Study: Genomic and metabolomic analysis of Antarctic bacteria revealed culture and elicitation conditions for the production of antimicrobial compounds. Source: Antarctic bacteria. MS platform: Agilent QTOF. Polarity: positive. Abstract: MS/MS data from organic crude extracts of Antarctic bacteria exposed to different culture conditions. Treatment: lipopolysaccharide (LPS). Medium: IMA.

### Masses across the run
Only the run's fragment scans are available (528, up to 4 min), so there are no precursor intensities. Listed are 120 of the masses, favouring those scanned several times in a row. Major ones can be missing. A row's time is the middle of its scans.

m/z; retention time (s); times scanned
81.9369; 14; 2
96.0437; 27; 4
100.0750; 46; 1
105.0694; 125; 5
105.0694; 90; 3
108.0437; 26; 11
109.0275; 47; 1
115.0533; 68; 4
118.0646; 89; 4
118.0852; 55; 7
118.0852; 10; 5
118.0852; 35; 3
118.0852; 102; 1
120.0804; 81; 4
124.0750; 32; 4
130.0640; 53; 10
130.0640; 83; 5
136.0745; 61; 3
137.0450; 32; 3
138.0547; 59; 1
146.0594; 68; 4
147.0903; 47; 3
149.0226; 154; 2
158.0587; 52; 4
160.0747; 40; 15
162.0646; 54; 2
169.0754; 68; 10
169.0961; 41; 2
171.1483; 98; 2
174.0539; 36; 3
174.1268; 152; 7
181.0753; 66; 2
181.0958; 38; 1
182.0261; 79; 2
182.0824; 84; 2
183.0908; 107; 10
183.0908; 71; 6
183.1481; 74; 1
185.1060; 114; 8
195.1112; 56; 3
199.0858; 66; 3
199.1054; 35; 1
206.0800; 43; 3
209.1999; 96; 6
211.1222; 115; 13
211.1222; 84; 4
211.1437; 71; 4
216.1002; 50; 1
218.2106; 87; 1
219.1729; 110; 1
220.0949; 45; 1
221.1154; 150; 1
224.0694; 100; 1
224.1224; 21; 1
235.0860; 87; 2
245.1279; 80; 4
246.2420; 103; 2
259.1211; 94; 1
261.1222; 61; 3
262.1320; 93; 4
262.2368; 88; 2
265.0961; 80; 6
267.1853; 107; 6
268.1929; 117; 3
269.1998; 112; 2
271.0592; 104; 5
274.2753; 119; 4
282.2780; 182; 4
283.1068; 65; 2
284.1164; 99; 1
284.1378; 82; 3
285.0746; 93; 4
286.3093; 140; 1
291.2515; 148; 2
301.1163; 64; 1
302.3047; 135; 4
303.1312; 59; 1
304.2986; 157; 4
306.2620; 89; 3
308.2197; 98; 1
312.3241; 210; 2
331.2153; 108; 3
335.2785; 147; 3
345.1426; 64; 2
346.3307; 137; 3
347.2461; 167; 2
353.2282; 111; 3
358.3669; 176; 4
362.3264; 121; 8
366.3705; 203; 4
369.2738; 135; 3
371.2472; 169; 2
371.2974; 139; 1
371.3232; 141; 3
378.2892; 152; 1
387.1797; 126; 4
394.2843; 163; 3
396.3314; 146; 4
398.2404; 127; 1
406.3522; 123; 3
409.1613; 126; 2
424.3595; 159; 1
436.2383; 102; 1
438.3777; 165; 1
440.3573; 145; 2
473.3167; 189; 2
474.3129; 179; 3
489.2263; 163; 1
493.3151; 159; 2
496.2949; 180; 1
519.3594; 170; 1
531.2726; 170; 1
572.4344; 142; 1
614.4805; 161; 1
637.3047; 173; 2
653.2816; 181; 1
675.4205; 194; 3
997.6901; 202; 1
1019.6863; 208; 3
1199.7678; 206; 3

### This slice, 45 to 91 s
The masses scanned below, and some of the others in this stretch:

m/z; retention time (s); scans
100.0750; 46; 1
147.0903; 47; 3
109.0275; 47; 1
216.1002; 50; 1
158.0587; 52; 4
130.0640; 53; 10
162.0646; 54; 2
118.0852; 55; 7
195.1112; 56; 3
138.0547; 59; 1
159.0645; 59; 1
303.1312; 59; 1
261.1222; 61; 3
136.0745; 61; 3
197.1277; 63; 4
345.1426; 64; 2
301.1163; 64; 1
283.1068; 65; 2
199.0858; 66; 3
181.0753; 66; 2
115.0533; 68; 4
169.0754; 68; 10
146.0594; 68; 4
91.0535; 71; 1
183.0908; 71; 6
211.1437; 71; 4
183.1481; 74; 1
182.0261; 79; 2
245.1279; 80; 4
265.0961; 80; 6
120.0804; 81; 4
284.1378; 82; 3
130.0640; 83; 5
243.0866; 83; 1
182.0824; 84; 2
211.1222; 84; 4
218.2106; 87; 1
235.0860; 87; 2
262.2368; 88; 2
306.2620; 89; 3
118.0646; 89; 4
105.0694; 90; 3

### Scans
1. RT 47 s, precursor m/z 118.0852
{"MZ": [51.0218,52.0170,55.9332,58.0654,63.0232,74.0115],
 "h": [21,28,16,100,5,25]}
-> Tentative composition C5H12NO2+.
Fragment ions:
  m/z 51.0218 C4H3+
  m/z 52.0170 C3H2N+
  m/z 58.0654 C3H8N+ loss of C2H4O2

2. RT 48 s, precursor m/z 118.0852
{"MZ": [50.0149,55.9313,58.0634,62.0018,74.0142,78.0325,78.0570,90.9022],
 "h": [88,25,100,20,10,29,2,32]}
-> Tentative composition C5H12NO2+.
Fragment ions:
  m/z 58.0634 C3H8N+ loss of C2H4O2

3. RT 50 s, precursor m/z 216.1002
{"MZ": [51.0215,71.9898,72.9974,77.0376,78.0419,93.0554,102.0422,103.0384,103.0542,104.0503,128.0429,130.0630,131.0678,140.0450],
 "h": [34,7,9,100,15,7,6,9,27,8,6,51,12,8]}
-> Ion C13H14NO2+, likely [M+H]+ of C13H13NO2; structure open.
Fragment ions:
  m/z 51.0215 C4H3+ loss of C9H11NO2
  m/z 77.0376 C6H5+ loss of C7H9NO2
  m/z 103.0542 C8H7+ loss of C5H7NO2
  m/z 104.0503 C7H6N+ loss of C6H8O2
  m/z 130.0630 C9H8N+ loss of C4H6O2

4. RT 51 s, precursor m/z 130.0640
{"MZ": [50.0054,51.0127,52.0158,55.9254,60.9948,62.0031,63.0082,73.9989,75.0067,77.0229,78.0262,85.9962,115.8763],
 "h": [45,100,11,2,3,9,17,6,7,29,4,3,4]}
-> Tentative composition C9H8N+. Possibly formed in the source. Some main peaks are unassigned, so the spectrum may be mixed.

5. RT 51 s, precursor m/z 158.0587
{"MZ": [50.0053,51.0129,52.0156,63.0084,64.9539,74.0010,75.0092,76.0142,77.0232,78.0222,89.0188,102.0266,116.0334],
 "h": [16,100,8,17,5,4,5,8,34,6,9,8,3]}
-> Tentative composition C8H9NNaO+. This ion alone may not settle the call. Some main peaks are unassigned, so the spectrum may be mixed.

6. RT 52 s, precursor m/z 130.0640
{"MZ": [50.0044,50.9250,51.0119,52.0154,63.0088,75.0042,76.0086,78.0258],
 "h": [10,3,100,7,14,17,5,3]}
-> Tentative composition C9H8N+. Possibly formed in the source. Some main peaks are unassigned, so the spectrum may be mixed.

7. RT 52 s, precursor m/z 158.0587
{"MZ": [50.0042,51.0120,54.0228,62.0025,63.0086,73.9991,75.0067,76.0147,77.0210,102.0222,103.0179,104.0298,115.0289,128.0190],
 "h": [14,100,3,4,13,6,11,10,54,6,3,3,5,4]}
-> Tentative composition C8H9NNaO+. This ion alone may not settle the call. Some main peaks are unassigned, so the spectrum may be mixed.

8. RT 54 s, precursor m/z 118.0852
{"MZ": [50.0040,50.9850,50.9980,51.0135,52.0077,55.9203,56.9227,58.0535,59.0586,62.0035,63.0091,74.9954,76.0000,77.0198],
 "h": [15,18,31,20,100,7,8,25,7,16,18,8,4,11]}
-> Tentative composition C5H12NO2+. A better scan would help confirm this. Some main peaks are unassigned, so the spectrum may be mixed.

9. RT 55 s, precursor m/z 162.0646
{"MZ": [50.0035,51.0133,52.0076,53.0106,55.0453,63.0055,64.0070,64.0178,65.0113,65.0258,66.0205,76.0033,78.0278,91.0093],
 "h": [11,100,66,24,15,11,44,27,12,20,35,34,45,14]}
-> The ion is C8H8N3O+. A better scan would help confirm this. Some main peaks are unassigned, so the spectrum may be mixed.

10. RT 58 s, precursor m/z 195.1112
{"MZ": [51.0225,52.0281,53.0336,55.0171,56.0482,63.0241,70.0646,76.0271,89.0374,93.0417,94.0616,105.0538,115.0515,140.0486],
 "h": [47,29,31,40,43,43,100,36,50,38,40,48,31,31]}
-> Ion C10H15N2O2+, likely [M+H]+ of C10H14N2O2; structure open. A better scan would help confirm this.
Fragment ions:
  m/z 51.0225 C4H3+ loss of C6H12N2O2
  m/z 55.0171 C3H3O+ loss of C7H12N2O
  m/z 56.0482 C3H6N+ loss of C7H9NO2
  m/z 63.0241 C5H3+ loss of C5H12N2O2
  m/z 70.0646 C4H8N+ loss of C6H7NO2
  m/z 89.0374 C7H5+ loss of C3H10N2O2
  m/z 115.0515 C4H7N2O2+ loss of C6H8

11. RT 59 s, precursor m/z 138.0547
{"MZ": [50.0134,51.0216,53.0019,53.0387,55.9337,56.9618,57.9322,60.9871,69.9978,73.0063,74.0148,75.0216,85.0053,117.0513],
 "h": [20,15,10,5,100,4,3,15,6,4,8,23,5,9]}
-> The ion is C7H8NO2+. A better scan would help confirm this. Some main peaks are unassigned, so the spectrum may be mixed.

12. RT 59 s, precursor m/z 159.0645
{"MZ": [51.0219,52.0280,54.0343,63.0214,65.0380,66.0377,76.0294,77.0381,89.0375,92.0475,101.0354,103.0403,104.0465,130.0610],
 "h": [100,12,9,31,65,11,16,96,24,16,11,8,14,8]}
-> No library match. Ranked ion formulas (unconfirmed): C7H11O4+, score 0.75; C8H7N4+, score 0.11. The first would be C7H10O4 as [M+H]+. Under C7H11O4+: fragment formulas: 103.0403 C4H7O3+, 77.0381 C6H5+, 65.0380 C5H5+, 63.0214 C5H3+, 51.0219 C4H3+.

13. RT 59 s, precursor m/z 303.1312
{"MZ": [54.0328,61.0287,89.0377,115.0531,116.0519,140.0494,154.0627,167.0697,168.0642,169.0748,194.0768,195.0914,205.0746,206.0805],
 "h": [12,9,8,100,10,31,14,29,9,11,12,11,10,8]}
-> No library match. No formula scored well. Low-mass fragments fit 61.0287 C2H5O2+, 54.0328 C3H4N+.

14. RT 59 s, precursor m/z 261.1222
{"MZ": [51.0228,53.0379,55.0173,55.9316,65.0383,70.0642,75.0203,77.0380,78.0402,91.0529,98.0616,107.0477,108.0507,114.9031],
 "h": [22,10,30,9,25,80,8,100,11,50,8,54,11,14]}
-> Likely cyclo(tyrosyl-prolyl), O=C1NC(Cc2ccc(O)cc2)C(=O)N2CCCC12 or a close isomer (C14H16N2O3, [M+H]+). Likely class: Carboxylic acids and derivatives.
Fragment ions:
  m/z 51.0228 C4H3+
  m/z 53.0379 C4H5+
  m/z 55.0173 C3H3O+
  m/z 65.0383 C5H5+ loss of C9H12N2O3
  m/z 70.0642 C4H8N+ loss of C10H9NO3
  m/z 77.0380 C6H5+ loss of C8H12N2O3
  m/z 91.0529 C7H7+ loss of C7H10N2O3
  m/z 107.0477 C7H7O+ loss of C7H10N2O2

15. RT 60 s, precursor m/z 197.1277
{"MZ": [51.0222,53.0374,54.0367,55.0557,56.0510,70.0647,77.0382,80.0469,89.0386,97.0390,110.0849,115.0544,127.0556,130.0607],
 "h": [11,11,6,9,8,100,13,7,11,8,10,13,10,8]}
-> Ion C10H17N2O2+, likely [M+H]+ of C10H16N2O2; structure open.
Fragment ions:
  m/z 51.0222 C4H3+ loss of C6H14N2O2
  m/z 53.0374 C4H5+ loss of C6H12N2O2
  m/z 70.0647 C4H8N+ loss of C6H9NO2
  m/z 77.0382 C6H5+ loss of C4H12N2O2
  m/z 89.0386 C7H5+
  m/z 97.0390 C4H5N2O+ loss of C6H12O
  m/z 115.0544 C9H7+

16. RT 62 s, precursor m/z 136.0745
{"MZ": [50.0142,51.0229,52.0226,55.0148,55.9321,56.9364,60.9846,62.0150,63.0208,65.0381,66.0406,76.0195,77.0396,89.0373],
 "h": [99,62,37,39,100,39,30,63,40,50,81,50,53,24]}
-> Tentative composition C8H10NO+.
Fragment ions:
  m/z 51.0229 C4H3+ loss of C4H7NO
  m/z 65.0381 C5H5+ loss of C3H5NO
  m/z 77.0396 C6H5+ loss of C2H5NO
  m/z 89.0373 C7H5+ loss of CH5NO

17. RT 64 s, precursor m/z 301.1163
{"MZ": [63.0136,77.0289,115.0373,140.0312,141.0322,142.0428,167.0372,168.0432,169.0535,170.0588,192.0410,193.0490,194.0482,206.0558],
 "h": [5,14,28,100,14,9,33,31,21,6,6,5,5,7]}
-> The ion is C16H17N2O4+. A better scan would help confirm this.

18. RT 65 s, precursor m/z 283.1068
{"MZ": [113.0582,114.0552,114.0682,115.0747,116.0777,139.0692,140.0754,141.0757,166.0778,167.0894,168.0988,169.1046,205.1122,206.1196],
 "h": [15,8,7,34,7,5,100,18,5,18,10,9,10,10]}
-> The ion is C16H15N2O3+. A better scan would help confirm this. Some main peaks are unassigned, so the spectrum may be mixed.

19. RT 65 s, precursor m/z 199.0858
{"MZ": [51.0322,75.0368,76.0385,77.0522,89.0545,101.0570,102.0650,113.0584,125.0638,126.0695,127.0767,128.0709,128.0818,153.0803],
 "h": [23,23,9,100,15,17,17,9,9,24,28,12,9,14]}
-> The ion is C12H11N2O+. A better scan would help confirm this. Some main peaks are unassigned, so the spectrum may be mixed.

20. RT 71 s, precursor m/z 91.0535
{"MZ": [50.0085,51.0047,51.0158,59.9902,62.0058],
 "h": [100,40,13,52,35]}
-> Tentative composition C7H7+. A better scan would help confirm this. Some main peaks are unassigned, so the spectrum may be mixed.

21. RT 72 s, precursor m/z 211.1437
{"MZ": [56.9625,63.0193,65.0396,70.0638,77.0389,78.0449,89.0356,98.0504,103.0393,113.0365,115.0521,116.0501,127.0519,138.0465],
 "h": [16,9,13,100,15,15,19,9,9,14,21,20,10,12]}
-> Tentative composition C11H19N2O2+.
Fragment ions:
  m/z 65.0396 C5H5+ loss of C6H14N2O2
  m/z 70.0638 C4H8N+ loss of C7H11NO2
  m/z 77.0389 C6H5+ loss of C5H14N2O2
  m/z 89.0356 C2H5N2O2+ loss of C9H14
  m/z 116.0501 C8H6N+

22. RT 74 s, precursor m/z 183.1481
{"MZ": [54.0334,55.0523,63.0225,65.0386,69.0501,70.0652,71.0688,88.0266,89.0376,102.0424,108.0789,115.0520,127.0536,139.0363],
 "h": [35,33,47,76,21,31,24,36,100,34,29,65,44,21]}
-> Ion C10H19N2O+, likely [M+H]+ of C10H18N2O; structure open. A better scan would help confirm this.
Fragment ions:
  m/z 54.0334 C3H4N+ loss of C7H15NO
  m/z 63.0225 C5H3+
  m/z 65.0386 C5H5+ loss of C5H14N2O
  m/z 70.0652 C4H8N+ loss of C6H11NO
  m/z 89.0376 C7H5+
  m/z 108.0789 C7H10N+ loss of C3H9NO

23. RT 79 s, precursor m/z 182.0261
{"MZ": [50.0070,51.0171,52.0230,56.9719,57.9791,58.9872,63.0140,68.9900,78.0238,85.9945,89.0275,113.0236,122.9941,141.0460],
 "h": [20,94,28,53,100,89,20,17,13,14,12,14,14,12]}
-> Tentative composition C8H8NO2S+. A better scan would help confirm this. Some main peaks are unassigned, so the spectrum may be mixed.

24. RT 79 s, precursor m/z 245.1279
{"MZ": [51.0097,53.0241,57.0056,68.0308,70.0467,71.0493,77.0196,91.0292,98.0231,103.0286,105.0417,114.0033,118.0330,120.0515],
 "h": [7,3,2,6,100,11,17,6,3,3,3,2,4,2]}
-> Tentative composition C14H17N2O2+. A better scan would help confirm this. Some main peaks are unassigned, so the spectrum may be mixed.

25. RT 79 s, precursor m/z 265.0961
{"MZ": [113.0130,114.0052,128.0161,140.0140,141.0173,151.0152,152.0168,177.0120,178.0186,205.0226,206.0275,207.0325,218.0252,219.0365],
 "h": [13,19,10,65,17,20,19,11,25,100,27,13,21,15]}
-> Tentative composition C16H13N2O2+. A better scan would help confirm this. Some main peaks are unassigned, so the spectrum may be mixed.

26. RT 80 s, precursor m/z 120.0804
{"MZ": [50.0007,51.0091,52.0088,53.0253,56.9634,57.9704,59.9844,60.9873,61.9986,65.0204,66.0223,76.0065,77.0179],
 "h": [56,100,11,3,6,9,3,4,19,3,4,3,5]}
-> The ion is C8H10N+. A better scan would help confirm this.

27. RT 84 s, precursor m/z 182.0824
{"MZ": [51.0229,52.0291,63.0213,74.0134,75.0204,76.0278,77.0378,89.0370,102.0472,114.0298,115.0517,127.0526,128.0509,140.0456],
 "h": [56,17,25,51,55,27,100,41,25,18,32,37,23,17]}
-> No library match. No formula scored well. Precursor loses 3 H2O to 128.0509. Low-mass fragments fit 51.0229 C4H3+.

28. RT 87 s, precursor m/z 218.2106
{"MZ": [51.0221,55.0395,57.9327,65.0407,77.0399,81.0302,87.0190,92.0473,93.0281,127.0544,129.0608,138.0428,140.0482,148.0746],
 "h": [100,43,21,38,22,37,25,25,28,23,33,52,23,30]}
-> Tentative composition C12H28NO2+. Some main peaks are unassigned, so the spectrum may be mixed.

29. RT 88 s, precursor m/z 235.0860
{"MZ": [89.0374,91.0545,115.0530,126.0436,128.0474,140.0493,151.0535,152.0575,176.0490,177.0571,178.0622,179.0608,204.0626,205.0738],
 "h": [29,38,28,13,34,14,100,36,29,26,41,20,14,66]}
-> Ion C15H11N2O+, likely [M+H]+ of C15H10N2O; structure open.
Fragment ions:
  m/z 89.0374 C7H5+ loss of C8H6N2O
  m/z 91.0545 C7H7+ loss of C8H4N2O
  m/z 115.0530 C9H7+ loss of C6H4N2O
  m/z 140.0493 C10H6N+ loss of C5H5NO
  m/z 151.0535 C12H7+ loss of C3H4N2O
  m/z 179.0608 C12H7N2+ loss of C3H4O
  m/z 205.0738 C14H9N2+ loss of CH2O

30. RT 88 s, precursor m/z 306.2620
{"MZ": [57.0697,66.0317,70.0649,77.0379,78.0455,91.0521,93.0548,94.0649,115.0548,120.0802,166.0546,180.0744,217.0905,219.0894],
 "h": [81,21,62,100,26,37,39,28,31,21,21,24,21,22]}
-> The ion is C16H36NO4+. A better scan would help confirm this.
Fragment ions:
  m/z 57.0697 C4H9+
  m/z 70.0649 C4H8N+
  m/z 77.0379 C6H5+
  m/z 93.0548 C3H9O3+
  m/z 94.0649 C6H8N+
  m/z 120.0802 C8H10N+

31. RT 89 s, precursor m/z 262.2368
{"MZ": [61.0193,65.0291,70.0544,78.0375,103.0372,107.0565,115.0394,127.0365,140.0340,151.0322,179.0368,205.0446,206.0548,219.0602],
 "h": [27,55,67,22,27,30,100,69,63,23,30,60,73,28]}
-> The ion is C14H32NO3+. A better scan would help confirm this. Some main peaks are unassigned, so the spectrum may be mixed.

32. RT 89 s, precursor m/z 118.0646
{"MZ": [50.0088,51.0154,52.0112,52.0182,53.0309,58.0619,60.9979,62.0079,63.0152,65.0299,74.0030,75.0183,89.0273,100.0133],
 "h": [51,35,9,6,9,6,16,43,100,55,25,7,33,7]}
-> Tentative composition C8H8N+. Some main peaks are unassigned, so the spectrum may be mixed.

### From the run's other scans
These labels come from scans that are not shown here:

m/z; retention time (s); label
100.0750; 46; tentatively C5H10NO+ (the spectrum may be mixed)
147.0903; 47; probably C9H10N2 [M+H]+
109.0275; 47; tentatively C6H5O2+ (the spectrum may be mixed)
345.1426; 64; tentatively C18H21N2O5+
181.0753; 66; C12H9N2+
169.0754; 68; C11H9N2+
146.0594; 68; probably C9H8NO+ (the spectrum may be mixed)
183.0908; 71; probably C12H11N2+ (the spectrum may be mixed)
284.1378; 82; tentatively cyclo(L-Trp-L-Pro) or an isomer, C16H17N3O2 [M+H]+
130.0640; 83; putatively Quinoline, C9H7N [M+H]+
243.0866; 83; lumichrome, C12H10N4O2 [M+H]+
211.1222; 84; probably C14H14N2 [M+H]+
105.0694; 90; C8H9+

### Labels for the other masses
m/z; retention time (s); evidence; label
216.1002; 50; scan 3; probably C13H13NO2 [M+H]+
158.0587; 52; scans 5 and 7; tentatively C8H9NNaO+ (the spectrum may be mixed)
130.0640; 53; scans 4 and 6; tentatively C9H8N+ (the spectrum may be mixed)
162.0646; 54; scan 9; probably C8H8N3O+ (the spectrum may be mixed)
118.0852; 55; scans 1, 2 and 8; tentatively C5H12NO2+
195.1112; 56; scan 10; probably C10H14N2O2 [M+H]+
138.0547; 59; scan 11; probably C7H8NO2+ (the spectrum may be mixed)
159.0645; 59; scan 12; unlabelled
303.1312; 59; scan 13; unlabelled
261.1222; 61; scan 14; likely cyclo(tyrosyl-prolyl) or an isomer, C14H16N2O3 [M+H]+
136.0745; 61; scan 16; tentatively C8H10NO+
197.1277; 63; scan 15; probably C10H16N2O2 [M+H]+
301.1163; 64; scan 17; probably C16H17N2O4+
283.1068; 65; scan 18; probably C16H15N2O3+ (the spectrum may be mixed)
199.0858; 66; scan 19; probably C12H11N2O+ (the spectrum may be mixed)
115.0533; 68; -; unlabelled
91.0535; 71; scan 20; tentatively C7H7+ (the spectrum may be mixed)
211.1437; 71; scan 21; tentatively C11H19N2O2+
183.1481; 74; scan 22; probably C10H18N2O [M+H]+
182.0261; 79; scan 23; tentatively C8H8NO2S+ (the spectrum may be mixed)
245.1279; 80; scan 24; tentatively C14H17N2O2+ (the spectrum may be mixed)
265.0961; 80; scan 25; tentatively C16H13N2O2+ (the spectrum may be mixed)
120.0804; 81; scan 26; probably C8H10N+
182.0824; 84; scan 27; unlabelled
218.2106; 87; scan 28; tentatively C12H28NO2+ (the spectrum may be mixed)
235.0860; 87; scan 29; probably C15H10N2O [M+H]+
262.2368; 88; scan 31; probably C14H32NO3+ (the spectrum may be mixed)
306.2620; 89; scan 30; probably C16H36NO4+
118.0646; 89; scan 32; tentatively C8H8N+ (the spectrum may be mixed)